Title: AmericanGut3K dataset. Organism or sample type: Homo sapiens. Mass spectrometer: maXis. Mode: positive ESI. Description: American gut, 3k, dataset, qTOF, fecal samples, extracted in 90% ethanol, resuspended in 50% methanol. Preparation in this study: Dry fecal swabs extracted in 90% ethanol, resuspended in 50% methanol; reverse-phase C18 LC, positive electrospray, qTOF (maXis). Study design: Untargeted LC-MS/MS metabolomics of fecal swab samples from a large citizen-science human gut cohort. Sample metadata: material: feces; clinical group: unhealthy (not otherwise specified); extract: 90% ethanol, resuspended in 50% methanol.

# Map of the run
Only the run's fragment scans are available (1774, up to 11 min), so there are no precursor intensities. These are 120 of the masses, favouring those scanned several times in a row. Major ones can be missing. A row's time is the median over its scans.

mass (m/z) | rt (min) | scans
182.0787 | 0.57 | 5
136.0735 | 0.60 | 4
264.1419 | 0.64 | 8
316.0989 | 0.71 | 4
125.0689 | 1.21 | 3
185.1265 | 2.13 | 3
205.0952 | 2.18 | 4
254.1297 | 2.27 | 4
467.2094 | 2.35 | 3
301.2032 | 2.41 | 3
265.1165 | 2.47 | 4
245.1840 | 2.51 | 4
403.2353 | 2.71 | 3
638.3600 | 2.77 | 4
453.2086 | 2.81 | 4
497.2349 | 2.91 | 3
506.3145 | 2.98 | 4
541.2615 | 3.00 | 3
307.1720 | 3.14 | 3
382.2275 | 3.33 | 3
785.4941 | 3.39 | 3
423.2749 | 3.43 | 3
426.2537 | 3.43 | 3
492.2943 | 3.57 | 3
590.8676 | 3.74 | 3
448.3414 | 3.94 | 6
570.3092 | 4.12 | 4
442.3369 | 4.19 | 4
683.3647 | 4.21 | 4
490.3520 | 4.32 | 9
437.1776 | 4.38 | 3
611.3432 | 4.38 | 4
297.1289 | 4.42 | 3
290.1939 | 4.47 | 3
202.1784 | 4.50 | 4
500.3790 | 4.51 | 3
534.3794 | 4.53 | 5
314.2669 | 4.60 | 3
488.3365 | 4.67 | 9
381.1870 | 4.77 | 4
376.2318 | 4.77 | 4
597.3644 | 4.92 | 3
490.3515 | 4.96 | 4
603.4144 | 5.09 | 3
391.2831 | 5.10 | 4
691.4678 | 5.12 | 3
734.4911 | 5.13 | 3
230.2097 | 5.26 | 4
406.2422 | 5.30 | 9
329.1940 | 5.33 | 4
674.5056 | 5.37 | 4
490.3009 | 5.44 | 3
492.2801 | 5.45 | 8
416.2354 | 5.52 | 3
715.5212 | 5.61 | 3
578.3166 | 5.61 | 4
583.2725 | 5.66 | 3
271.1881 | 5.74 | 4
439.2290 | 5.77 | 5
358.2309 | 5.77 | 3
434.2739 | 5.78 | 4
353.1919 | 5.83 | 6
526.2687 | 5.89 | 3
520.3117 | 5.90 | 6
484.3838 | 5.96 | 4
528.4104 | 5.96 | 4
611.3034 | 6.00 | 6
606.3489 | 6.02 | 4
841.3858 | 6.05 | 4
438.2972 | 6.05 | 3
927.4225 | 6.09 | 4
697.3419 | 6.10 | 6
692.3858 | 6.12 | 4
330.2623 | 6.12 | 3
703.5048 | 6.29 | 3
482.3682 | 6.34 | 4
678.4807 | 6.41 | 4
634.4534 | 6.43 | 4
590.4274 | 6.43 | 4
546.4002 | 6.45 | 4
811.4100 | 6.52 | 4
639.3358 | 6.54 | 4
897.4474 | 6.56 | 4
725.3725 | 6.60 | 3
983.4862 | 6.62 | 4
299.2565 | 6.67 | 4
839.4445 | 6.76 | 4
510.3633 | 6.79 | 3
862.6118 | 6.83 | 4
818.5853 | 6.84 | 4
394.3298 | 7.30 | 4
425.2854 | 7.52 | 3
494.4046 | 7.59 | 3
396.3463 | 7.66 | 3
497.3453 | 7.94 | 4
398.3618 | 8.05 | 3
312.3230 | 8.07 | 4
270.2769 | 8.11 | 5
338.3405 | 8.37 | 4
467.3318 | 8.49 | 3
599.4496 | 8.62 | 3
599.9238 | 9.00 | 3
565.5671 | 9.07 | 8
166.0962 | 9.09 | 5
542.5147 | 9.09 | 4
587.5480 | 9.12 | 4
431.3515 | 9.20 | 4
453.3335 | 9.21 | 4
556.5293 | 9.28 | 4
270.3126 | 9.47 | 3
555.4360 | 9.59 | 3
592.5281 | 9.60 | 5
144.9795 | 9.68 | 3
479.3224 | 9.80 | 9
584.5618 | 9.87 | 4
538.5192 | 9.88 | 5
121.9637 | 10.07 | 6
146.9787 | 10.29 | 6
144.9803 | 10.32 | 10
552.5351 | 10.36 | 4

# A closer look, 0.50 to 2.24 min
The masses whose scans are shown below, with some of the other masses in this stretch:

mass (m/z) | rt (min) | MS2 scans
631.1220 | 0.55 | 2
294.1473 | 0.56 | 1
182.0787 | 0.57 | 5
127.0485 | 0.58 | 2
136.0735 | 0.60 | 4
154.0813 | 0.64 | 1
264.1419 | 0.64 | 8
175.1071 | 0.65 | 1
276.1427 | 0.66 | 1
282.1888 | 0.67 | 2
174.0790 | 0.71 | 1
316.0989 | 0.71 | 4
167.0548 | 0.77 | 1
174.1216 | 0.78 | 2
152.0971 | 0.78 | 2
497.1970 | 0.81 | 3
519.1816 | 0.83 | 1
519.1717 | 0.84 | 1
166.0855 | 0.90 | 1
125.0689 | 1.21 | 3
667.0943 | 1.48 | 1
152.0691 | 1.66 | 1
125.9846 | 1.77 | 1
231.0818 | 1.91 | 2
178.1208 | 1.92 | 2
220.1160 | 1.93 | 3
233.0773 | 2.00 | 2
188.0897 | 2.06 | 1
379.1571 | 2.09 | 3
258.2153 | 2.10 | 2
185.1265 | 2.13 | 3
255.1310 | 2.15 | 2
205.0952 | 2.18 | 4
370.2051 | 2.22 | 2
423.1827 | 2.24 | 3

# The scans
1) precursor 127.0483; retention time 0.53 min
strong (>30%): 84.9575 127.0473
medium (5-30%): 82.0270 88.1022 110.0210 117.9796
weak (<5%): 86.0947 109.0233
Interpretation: Neutral losses: NH3 to 110.0210, CH3NO to 82.0270.

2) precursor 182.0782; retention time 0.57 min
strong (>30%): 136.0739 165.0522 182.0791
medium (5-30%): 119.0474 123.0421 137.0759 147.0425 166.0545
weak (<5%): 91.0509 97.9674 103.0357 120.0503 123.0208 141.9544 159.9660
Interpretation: Tentative composition C7H13NNaO3+. A better scan would help confirm this.
Annotated peaks:
  119.0474 C6H8NaO+ (CH5NO2 lost)
  123.0421 C5H8NaO2+ (C2H5NO lost)
  136.0739 C6H11NNaO+ (CH2O2 lost)
  165.0522 C7H10NaO3+ (NH3 lost)
  182.0791 C7H13NNaO3+ precursor

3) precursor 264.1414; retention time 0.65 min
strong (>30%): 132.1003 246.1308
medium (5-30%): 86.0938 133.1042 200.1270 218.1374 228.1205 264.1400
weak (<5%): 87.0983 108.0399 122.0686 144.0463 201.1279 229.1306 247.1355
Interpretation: Neutral losses: H2O to 246.1308, 2 H2O to 228.1205.

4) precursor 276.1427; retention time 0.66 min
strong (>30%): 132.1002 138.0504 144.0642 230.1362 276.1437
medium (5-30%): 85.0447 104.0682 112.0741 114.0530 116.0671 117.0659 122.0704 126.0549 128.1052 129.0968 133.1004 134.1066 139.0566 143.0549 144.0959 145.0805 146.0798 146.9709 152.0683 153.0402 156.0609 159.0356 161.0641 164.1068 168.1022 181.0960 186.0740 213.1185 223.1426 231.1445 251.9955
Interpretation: Composition C12H22NO6+; not identified further. A better scan would help confirm this.

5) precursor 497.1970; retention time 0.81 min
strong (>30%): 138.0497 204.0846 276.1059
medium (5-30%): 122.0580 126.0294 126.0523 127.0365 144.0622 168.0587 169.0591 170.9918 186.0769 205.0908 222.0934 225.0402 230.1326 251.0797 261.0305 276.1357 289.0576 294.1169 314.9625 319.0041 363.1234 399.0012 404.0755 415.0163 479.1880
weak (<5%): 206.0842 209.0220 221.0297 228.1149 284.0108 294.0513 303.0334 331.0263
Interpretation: Tentative composition C19H33N2O13+. A better scan would help confirm this.

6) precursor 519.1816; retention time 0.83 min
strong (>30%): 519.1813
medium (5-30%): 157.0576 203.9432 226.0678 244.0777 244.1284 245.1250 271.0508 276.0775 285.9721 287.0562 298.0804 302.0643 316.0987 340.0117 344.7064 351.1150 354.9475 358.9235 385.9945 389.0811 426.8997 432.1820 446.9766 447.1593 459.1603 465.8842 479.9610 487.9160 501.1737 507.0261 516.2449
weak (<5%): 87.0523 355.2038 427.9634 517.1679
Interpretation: Tentative composition C19H32N2NaO13+. Another ion of the same compound would help confirm this.
Annotated peaks:
  157.0576 C4H10N2NaO3+
  226.0678 C8H13NNaO5+
  244.0777 C8H15NNaO6+
  245.1250 C12H18N2NaO2+
  302.0643 C12H14O9+•
  316.0987 C11H19NNaO8+
  340.0117 C7H11NNaO13+
  351.1150 C14H20N2NaO7+
  432.1820 C17H31NNaO10+ (C2HNO3 lost)
  519.1813 C19H32N2NaO13+ precursor

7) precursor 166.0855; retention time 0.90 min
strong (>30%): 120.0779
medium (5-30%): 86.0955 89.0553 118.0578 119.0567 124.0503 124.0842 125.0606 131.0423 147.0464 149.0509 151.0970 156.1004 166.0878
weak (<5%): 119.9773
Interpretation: Tentative composition C9H12NO2+. A better scan would help confirm this.

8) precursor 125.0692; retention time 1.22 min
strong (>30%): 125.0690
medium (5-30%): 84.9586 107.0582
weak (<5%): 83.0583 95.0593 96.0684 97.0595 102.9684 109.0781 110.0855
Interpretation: Neutral losses: H2O to 107.0582, CH2O to 95.0593, C2H2O to 83.0583.

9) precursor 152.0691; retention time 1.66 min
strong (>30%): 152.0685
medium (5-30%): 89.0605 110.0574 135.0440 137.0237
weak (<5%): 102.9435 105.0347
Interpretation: Neutral losses: C2H2O to 110.0574. Low-mass fragments fit 89.0605 C4H9O2+. Possible markers: 89.0605 (polyethylene glycol unit).

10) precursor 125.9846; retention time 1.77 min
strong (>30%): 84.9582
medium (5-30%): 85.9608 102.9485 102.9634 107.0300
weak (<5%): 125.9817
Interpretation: Reads as inorganic or metal-containing ion.

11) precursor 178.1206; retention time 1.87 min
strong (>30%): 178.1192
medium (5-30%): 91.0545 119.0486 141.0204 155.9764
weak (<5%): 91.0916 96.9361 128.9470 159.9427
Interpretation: Tentative composition C9H17NNaO+. A better scan would help confirm this.

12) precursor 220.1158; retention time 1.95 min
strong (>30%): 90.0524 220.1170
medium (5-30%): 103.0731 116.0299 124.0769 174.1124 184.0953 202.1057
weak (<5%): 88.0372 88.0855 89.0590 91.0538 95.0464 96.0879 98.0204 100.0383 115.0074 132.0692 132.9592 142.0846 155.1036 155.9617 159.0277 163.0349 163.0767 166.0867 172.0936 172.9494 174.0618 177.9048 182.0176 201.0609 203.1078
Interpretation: Neutral losses: H2O to 202.1057, 2 H2O to 184.0953. Low-mass fragments fit 100.0383 C4H6NO2+, 89.0590 C4H9O2+.

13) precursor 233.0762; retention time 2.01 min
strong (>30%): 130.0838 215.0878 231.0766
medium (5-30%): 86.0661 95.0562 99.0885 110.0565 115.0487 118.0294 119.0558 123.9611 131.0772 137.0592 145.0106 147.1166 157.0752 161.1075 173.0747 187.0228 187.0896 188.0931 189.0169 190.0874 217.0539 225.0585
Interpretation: No annotation.

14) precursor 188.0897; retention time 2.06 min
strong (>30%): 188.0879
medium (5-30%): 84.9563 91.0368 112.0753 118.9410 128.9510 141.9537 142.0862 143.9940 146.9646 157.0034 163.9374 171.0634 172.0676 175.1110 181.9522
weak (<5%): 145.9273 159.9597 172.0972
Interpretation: Neutral losses: NH3 to 171.0634.

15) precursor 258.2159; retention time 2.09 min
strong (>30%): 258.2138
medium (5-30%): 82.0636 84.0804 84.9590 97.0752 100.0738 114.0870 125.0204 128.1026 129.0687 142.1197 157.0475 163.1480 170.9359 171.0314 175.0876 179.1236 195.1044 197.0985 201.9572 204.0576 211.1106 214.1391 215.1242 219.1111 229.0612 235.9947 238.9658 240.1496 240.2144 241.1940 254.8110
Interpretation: Low-mass fragments fit 97.0752 C5H9N2+, 84.0804 C5H10N+. Possible markers: 84.0804 (lysine or pipecolate immonium).

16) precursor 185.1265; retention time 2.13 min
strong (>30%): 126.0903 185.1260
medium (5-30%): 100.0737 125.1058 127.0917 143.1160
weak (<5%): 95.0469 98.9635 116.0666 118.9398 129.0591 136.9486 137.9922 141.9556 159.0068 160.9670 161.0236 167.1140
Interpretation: Neutral losses: C2H2O to 143.1160, C2H4O2 to 125.1058.

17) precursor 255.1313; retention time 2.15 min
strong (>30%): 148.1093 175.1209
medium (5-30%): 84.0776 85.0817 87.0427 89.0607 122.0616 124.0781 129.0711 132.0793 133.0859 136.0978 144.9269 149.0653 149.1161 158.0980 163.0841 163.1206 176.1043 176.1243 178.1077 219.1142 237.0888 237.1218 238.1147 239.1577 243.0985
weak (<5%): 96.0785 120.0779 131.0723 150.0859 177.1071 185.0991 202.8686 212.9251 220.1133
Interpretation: Tentative composition C10H20N2NaO4+. The call may need more than this one scan.
Annotated peaks:
  96.0785 C4H11NNa+
  120.0779 C6H11NNa+
  148.1093 C8H15NNa+
  149.1161 C7H17O3+
  163.0841 C7H12N2NaO+ (C3H8O3 lost)
  163.1206 C8H16N2Na+ (C2H4O4 lost)
  175.1209 C9H16N2Na+ (CH4O4 lost)
  176.1043 C9H15NNaO+ (CH5NO3 lost)
  178.1077 C7H16NO4+ (C3H4NNa lost)
  237.1218 C10H18N2NaO3+ (H2O lost)

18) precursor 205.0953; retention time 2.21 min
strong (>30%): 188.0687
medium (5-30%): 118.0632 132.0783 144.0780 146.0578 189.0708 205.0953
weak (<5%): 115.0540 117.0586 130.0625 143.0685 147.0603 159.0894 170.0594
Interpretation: Neutral losses: NH3 to 188.0687. Tentative formulas, best first: C9H14N2NaO2+, score 0.24; C9H12F3N2+, score 0.23.

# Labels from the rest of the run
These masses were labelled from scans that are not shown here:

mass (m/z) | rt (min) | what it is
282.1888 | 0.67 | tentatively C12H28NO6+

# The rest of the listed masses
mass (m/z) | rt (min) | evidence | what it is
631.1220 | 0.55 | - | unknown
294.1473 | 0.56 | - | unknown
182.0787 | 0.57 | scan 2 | tentatively C7H13NNaO3+
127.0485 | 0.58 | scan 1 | unknown
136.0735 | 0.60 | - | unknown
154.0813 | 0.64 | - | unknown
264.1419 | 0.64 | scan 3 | unknown
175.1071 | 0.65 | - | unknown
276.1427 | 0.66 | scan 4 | probably C12H22NO6+
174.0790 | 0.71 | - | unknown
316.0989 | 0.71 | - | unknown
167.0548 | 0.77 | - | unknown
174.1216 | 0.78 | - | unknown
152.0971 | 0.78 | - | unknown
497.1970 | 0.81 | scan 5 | tentatively C19H33N2O13+
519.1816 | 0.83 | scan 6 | tentatively C19H32N2NaO13+
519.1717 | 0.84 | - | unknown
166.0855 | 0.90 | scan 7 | tentatively C9H12NO2+
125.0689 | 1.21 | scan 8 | unknown
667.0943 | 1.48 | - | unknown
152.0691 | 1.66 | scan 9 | unknown
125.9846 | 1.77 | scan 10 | probably an inorganic or metal-containing ion
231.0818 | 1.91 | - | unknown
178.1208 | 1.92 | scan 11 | tentatively C9H17NNaO+
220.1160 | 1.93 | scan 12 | unknown
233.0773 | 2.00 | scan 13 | unknown
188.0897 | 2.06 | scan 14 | unknown
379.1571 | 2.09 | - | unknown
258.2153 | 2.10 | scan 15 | unknown
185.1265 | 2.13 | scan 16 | unknown
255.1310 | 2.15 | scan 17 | tentatively C10H20N2NaO4+
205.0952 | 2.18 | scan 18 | unknown
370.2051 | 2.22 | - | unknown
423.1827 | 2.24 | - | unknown